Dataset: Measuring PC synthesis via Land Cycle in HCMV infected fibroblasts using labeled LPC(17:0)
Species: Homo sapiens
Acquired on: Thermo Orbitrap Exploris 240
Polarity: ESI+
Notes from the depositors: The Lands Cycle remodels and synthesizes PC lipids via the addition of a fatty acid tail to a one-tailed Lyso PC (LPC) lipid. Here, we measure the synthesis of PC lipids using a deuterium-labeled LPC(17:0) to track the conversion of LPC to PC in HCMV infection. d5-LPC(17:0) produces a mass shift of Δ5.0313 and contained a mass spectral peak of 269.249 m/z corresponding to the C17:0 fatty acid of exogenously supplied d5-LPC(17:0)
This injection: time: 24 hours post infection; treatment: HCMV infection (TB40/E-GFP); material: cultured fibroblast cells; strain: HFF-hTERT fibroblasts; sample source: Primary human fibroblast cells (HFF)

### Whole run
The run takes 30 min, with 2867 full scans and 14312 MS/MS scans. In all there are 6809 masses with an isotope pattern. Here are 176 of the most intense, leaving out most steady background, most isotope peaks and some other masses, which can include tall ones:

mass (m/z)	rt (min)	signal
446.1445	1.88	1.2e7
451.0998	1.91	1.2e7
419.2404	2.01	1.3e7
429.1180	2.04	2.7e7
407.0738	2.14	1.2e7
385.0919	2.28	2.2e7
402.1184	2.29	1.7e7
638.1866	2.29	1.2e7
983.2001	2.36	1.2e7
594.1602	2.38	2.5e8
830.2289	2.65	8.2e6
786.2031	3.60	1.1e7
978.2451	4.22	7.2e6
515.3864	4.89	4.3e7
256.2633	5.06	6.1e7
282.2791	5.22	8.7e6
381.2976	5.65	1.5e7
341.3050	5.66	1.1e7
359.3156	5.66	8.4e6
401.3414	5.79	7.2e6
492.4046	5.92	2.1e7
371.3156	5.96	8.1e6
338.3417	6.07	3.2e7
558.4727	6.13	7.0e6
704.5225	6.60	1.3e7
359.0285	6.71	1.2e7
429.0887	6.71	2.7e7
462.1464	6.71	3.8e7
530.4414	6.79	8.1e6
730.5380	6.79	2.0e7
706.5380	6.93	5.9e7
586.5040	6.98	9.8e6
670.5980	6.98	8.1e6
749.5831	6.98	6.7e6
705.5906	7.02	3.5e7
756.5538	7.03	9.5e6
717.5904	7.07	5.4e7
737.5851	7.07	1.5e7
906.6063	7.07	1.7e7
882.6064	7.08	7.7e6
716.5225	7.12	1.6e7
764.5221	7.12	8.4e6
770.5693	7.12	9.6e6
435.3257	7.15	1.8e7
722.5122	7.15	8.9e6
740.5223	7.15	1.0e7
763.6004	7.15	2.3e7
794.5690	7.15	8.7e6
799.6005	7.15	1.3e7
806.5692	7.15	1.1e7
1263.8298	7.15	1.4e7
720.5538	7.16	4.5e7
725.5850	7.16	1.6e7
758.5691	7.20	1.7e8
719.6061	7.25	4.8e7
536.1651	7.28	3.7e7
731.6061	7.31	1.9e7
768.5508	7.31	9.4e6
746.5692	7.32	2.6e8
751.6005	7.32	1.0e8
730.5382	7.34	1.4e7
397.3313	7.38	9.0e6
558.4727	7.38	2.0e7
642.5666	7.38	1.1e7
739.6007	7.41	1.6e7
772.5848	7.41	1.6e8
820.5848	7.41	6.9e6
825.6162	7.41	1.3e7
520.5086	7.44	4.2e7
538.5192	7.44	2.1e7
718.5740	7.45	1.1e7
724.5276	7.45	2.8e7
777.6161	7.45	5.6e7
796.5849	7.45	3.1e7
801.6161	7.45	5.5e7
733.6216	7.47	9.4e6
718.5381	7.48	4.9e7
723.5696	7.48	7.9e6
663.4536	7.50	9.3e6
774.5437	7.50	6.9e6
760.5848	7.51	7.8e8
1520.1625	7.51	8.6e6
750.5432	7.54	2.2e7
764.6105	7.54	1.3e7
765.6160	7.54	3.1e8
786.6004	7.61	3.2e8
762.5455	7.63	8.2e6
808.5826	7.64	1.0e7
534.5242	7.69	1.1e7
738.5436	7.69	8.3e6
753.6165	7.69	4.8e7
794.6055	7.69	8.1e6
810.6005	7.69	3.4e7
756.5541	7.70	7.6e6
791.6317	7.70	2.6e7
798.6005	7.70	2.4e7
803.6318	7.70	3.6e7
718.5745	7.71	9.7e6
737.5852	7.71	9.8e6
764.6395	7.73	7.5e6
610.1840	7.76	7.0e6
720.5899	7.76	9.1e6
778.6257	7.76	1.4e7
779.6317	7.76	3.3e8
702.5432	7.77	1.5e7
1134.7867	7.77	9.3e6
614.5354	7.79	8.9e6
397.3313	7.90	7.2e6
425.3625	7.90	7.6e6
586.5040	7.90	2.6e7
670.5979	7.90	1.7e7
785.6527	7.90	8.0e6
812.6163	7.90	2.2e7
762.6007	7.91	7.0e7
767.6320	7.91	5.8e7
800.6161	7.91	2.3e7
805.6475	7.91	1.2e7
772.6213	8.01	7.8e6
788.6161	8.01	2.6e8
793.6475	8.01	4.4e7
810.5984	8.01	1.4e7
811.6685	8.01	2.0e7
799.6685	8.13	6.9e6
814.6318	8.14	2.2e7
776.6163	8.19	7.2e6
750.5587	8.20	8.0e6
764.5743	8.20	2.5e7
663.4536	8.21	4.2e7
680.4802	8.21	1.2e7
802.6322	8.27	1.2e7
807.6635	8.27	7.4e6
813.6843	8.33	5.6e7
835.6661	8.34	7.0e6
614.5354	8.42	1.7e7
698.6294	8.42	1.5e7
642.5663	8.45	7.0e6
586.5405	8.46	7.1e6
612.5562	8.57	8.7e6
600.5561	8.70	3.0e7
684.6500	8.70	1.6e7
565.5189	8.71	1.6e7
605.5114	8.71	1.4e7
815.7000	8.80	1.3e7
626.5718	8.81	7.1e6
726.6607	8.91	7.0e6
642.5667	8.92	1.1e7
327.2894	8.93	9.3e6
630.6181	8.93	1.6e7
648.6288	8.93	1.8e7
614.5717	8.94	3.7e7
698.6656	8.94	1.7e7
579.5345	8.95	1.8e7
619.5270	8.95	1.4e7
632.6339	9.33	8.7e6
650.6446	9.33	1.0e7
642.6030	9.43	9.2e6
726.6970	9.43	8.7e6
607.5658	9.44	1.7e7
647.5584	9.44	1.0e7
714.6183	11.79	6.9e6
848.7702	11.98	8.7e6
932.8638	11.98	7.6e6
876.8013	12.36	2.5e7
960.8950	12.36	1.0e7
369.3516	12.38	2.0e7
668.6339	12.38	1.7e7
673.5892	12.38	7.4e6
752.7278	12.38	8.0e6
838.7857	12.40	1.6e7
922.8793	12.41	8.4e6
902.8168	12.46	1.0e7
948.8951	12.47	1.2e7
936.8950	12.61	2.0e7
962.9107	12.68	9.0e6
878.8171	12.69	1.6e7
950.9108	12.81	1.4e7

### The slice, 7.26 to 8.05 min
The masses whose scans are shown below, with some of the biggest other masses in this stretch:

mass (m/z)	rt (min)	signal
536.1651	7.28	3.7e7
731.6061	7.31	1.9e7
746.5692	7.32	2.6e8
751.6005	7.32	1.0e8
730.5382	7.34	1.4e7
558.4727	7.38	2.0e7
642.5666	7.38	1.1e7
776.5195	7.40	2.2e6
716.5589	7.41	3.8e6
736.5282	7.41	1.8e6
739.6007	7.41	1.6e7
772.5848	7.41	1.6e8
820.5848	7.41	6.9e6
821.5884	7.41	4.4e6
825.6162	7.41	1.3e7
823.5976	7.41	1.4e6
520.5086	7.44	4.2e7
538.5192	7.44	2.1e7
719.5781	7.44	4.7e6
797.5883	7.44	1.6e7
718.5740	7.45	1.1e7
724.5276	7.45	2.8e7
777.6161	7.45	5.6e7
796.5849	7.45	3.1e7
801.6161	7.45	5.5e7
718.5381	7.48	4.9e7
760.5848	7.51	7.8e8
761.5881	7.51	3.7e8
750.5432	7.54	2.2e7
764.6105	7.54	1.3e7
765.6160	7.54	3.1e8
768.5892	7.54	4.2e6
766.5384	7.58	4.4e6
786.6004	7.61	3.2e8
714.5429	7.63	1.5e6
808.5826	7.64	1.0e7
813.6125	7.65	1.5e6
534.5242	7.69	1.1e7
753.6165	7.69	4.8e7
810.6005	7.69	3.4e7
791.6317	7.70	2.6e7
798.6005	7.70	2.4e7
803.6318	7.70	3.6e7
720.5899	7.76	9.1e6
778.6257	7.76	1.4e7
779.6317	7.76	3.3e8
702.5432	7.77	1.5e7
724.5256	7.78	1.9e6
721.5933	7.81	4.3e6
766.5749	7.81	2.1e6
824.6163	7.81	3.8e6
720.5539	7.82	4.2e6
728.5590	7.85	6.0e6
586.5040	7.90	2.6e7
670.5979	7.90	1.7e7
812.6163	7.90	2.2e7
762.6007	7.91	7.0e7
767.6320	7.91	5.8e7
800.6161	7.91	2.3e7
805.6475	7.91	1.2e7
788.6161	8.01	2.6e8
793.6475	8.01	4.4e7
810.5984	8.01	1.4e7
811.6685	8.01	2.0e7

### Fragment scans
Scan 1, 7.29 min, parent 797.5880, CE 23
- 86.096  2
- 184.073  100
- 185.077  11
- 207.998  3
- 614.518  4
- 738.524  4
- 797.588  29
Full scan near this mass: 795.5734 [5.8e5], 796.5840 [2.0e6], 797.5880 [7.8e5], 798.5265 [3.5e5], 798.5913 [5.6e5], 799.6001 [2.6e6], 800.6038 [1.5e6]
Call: Best ion formula, uncertain: C45H83NO8P+.

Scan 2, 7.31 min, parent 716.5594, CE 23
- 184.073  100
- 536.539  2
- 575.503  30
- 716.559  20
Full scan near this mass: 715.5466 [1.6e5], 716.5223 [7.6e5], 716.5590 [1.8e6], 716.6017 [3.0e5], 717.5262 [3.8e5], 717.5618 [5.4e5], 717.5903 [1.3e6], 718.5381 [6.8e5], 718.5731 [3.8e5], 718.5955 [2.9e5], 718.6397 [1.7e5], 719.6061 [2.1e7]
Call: Lipid: PC O-32:2 (C40H78NO7P, [M+H]+). Only the total of carbons and double bonds is known.
Assigned peaks:
  716.559 = precursor
  575.503 = C37H67O4+
  184.073 = C5H15NO4P+

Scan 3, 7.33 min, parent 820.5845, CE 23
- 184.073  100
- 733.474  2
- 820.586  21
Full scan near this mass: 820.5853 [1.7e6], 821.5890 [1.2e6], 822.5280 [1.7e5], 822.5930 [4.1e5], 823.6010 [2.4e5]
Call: Likely formula C47H82NO8P ([M+H]+, ion C47H83NO8P+). (p = 0.91). Class: Glycerophospholipids.
Assigned peaks:
  820.586 = precursor
  184.073 = C5H15NO4P+

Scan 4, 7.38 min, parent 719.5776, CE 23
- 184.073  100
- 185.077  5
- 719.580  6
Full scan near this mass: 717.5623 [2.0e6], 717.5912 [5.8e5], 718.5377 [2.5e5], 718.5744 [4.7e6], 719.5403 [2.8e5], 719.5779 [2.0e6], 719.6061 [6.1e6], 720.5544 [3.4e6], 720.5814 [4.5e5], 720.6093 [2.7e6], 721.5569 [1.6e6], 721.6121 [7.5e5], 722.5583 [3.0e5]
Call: Probably PC O-32:1, C40H80NO7P, as [M+H]+. What was isolated is the M+1 isotope of that ion. (p = 0.81) The spectrum may be mixed.

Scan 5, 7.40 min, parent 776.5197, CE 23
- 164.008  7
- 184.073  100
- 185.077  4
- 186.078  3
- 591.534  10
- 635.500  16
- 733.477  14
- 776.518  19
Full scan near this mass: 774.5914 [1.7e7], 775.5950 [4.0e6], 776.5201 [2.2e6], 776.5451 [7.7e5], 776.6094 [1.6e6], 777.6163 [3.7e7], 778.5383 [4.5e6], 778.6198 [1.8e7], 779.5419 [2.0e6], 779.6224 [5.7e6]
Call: Best ion formula, uncertain: C42H76NNaO8P+. (p = 0.82) Class: Glycerophospholipids. The spectrum may be mixed.
Assigned peaks:
  776.518 = precursor
  733.477 = C40H71NaO8P+ (C2H5N lost)
  635.500 = C40H68NaO4+
  591.534 = C38H71O4+
  164.008 = C2H8NNaO4P+

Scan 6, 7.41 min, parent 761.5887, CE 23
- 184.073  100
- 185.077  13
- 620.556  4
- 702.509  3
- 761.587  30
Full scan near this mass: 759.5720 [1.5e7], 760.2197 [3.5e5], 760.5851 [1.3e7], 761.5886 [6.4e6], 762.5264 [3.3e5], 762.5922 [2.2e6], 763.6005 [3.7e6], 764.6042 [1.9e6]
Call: [M+H]+ of C42H82NO8P; a weak lead is PE-NMe(20:1(11Z)/16:0), CCCCCCCCC=CCCCCCCCCCC(=O)OCC(COP(=O)(O)OCCNC)OC(=O)CCCCCCCCCCCCCCC or something close to it. (p = 0.51) Class: Glycerophospholipids. What was isolated is the M+1 isotope of that ion.

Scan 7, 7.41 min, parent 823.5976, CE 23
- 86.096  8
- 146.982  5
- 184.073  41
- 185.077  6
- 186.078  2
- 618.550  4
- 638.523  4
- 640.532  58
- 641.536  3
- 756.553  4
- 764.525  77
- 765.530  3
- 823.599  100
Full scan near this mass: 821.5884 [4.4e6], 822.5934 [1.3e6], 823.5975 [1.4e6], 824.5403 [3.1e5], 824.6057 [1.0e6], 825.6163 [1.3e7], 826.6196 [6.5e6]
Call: Best ion formula, uncertain: C46H84N2O8P+. This ion alone may not settle the call. (p = 0.52).
Assigned peaks:
  823.599 = precursor
  756.553 = C42H79NO8P+ (C4H5N lost)
  184.073 = C5H15NO4P+
  86.096 = C5H12N+

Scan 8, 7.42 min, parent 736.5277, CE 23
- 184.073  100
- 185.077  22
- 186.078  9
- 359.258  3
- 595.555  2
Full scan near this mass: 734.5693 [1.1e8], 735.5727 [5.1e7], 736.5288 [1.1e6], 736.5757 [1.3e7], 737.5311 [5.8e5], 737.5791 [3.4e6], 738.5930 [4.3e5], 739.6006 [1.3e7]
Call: Likely formula C42H74NO7P ([M+H]+, ion C42H75NO7P+). (p = 0.82) Class: Glycerophospholipids. The spectrum may be mixed.
Assigned peaks:
  184.073 = C5H15NO4P+

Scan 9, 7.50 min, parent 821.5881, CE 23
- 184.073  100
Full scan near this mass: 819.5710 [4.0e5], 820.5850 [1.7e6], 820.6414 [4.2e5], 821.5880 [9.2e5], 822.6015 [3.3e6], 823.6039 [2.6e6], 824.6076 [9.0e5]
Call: Best ion formula, uncertain: C47H83NO8P+.

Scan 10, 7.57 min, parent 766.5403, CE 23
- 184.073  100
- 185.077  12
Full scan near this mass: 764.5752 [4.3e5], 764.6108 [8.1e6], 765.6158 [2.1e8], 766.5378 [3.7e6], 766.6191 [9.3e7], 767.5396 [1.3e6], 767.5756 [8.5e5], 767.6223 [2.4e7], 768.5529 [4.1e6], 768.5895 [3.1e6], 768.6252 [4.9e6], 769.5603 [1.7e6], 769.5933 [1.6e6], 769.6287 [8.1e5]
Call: The ion is C43H77NO8P+. (p = 0.96) Class: Glycerophospholipids. This scan alone may not settle the call. The spectrum may be mixed.
Assigned peaks:
  184.073 = C5H15NO4P+

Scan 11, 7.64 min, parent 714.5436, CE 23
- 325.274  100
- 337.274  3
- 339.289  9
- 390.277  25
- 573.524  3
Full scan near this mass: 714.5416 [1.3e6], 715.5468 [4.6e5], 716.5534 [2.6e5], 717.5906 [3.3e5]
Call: The ion is C40H77NO7P+. (p = 1.00). Class: Glycerophospholipids.
Assigned peaks:
  390.277 = C20H41NO4P+
  339.289 = C21H39O3+
  325.274 = C20H37O3+

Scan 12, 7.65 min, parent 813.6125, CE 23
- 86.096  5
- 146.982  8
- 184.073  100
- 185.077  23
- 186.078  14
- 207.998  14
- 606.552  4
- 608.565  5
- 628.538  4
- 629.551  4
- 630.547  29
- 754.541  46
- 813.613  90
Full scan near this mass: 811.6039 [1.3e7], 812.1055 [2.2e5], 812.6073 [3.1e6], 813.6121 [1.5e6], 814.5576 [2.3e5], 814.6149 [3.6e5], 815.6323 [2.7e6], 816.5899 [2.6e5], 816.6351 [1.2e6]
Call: The ion is C45H86N2O8P+. This ion alone may not settle the call. (p = 0.91).
Assigned peaks:
  813.613 = precursor
  629.551 = C41H73O4+
  184.073 = C5H15NO4P+
  86.096 = C5H12N+

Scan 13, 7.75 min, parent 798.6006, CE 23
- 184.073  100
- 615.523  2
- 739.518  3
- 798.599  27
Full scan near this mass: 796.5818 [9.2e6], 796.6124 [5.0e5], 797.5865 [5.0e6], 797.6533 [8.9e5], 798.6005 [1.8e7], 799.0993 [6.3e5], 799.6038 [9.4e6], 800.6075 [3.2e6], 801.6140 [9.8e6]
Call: Likely formula C45H84NO8P ([M+H]+, ion C45H85NO8P+). (p = 0.99). Class: Glycerophospholipids.
Assigned peaks:
  798.599 = precursor
  184.073 = C5H15NO4P+

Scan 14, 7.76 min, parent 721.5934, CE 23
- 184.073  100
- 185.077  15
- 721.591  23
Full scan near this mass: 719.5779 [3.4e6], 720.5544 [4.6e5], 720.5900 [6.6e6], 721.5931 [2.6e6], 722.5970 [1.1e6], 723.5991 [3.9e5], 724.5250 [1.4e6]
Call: Probably PC O-32:0, C40H82NO7P, as [M+H]+. What was isolated is the M+1 isotope of that ion. (p = 0.81)

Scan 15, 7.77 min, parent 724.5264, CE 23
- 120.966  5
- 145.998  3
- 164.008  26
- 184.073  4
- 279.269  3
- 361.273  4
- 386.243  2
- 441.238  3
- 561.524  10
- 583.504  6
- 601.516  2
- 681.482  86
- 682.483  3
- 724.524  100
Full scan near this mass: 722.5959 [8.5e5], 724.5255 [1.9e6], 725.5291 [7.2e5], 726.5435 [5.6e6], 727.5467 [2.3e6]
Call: The ion is C39H76NNaO7P+. (p = 0.97). Class: Glycerophospholipids.
Assigned peaks:
  724.524 = precursor
  681.482 = C37H71NaO7P+ (C2H5N lost)
  583.504 = C37H68NaO3+
  561.524 = C37H69O3+
  361.273 = C23H37O3+
  164.008 = C2H8NNaO4P+

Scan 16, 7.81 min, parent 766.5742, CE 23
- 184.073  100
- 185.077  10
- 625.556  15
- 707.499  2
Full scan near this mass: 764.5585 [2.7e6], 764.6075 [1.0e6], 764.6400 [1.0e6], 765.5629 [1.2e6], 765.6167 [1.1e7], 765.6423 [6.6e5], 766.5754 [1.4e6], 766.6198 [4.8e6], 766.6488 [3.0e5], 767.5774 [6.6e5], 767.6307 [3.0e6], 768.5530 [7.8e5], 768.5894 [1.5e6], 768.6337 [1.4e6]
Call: The ion is C44H81NO7P+. (p = 0.98). Class: Glycerophospholipids.
Assigned peaks:
  625.556 = C42H73O3+
  184.073 = C5H15NO4P+

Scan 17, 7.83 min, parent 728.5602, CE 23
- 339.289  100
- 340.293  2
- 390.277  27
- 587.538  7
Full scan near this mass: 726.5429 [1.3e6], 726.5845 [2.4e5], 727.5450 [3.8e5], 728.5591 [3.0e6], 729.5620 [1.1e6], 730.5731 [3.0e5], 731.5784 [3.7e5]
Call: Tentatively the lipid PE O-36:3 (C41H78NO7P, [M+H]+). (p = 0.56).
Assigned peaks:
  587.538 = C39H71O3+
  390.277 = C20H41NO4P+
  339.289 = C21H39O3+

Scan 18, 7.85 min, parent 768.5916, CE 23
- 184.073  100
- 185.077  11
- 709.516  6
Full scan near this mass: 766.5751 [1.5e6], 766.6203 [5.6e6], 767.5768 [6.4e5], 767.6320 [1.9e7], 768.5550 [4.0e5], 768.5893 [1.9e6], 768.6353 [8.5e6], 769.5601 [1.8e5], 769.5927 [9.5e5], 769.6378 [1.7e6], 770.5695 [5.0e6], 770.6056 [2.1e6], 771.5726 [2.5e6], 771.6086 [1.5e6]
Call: Best ion formula, uncertain: C44H83NO7P+. (p = 0.87) Class: Glycerophospholipids. The spectrum may be mixed.
Assigned peaks:
  709.516 = C41H74O7P+ (C3H9N lost)
  184.073 = C5H15NO4P+

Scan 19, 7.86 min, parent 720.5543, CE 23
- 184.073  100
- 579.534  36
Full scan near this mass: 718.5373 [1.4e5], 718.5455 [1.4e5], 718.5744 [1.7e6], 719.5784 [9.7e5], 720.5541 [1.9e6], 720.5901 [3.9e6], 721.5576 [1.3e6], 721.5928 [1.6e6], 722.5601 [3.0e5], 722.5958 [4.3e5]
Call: The ion is C39H79NO8P+. (p = 0.99). Class: Glycerophospholipids.
Assigned peaks:
  579.534 = C37H71O4+
  184.073 = C5H15NO4P+

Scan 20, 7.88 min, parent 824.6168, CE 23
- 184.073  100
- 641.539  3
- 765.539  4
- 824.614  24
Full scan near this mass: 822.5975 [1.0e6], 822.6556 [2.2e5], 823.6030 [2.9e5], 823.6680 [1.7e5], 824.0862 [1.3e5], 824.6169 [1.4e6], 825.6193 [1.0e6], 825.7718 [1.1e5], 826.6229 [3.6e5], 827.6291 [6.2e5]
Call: Likely formula C47H86NO8P ([M+H]+, ion C47H87NO8P+). (p = 0.93). Class: Glycerophospholipids.
Assigned peaks:
  824.614 = precursor
  184.073 = C5H15NO4P+

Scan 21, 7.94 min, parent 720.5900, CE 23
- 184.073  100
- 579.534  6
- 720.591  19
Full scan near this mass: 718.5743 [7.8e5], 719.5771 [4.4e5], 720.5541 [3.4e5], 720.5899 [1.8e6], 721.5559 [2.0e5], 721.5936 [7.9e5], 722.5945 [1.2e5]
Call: Likely formula C40H82NO7P ([M+H]+, ion C40H83NO7P+). (p = 0.93). Class: Glycerophospholipids.
Assigned peaks:
  720.591 = precursor
  579.534 = C37H71O4+
  184.073 = C5H15NO4P+

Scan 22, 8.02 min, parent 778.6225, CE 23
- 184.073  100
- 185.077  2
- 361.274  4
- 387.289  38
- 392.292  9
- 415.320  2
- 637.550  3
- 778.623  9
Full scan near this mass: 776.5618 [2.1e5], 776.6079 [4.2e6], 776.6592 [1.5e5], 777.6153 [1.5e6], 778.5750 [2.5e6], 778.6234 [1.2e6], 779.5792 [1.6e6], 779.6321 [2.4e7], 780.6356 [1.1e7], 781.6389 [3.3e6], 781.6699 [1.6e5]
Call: Tentatively the lipid PC 35:0 (C43H86NO8P, [M+H]+). What was isolated is the M+2 isotope of that ion. (p = 0.59) The spectrum may be mixed.

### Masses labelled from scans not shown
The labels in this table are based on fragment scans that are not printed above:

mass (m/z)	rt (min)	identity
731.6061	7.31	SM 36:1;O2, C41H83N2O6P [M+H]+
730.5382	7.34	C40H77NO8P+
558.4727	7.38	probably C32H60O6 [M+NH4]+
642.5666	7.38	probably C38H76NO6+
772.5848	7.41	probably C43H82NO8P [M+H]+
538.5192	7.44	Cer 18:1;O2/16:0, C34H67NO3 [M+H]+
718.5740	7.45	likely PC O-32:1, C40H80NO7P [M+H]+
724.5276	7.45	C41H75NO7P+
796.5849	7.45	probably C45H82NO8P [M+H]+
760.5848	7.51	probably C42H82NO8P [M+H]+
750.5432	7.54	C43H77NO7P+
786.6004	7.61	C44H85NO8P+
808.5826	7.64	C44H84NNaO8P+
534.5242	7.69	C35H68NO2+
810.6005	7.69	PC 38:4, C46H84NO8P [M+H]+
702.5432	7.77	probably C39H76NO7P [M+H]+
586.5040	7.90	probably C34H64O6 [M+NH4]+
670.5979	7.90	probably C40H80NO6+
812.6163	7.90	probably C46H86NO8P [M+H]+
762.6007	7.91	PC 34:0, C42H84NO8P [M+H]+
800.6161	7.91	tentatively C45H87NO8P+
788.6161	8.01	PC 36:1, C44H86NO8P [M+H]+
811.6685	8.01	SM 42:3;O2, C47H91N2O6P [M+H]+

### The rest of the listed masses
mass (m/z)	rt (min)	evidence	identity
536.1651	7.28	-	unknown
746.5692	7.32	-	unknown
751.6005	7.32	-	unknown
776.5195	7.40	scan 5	tentatively C42H76NNaO8P+ (the spectrum may be mixed)
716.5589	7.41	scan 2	PC O-32:2, C40H78NO7P [M+H]+
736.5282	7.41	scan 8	probably C42H74NO7P [M+H]+ (the spectrum may be mixed)
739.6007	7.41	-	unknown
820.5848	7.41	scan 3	probably C47H82NO8P [M+H]+
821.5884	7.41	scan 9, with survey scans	probably an isotope peak of 820.5848
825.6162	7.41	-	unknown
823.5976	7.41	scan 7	tentatively C46H84N2O8P+
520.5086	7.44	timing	probably [M+H-H2O]+ of the molecule that gives 538.5192 (Cer 18:1;O2/16:0)
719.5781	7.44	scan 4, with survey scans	probably an isotope peak of 718.5740
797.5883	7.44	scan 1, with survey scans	probably an isotope peak of 796.5849
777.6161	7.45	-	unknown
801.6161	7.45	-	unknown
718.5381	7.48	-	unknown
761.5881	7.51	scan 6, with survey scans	probably an isotope peak of 760.5848
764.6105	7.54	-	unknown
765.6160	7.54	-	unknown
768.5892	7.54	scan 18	tentatively C44H83NO7P+ (the spectrum may be mixed)
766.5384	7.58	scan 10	probably C43H77NO8P+ (the spectrum may be mixed)
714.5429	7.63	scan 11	C40H77NO7P+
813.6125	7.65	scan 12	probably C45H86N2O8P+
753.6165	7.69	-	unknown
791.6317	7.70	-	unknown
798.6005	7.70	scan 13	probably C45H84NO8P [M+H]+
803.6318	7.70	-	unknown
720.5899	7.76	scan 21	probably C40H82NO7P [M+H]+
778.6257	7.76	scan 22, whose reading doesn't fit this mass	unknown
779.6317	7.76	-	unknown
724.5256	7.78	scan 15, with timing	probably [M+Na]+ of the molecule that gives 702.5432 (C39H76NO7P)
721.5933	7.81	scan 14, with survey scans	probably an isotope peak of 720.5899
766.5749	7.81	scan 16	C44H81NO7P+
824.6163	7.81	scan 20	probably C47H86NO8P [M+H]+
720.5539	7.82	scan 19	C39H79NO8P+
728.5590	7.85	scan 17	tentatively PE O-36:3, C41H78NO7P [M+H]+
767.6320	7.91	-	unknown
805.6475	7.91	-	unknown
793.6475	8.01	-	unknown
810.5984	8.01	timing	probably [M+Na]+ of the molecule that gives 788.6161 (PC 36:1)

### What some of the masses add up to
- At 7.44 min, 2 masses probably come from one molecule, Cer 18:1;O2/16:0 (C34H67NO3): 538.5192 [M+H]+ and 520.5086 [M+H-H2O]+.
- At 7.77 min, 2 masses probably come from one molecule, C39H76NO7P: 702.5432 [M+H]+ and 724.5256 [M+Na]+.
- At 8.01 min, 2 masses probably come from one molecule, PC 36:1 (C44H86NO8P): 788.6161 [M+H]+ and 810.5984 [M+Na]+.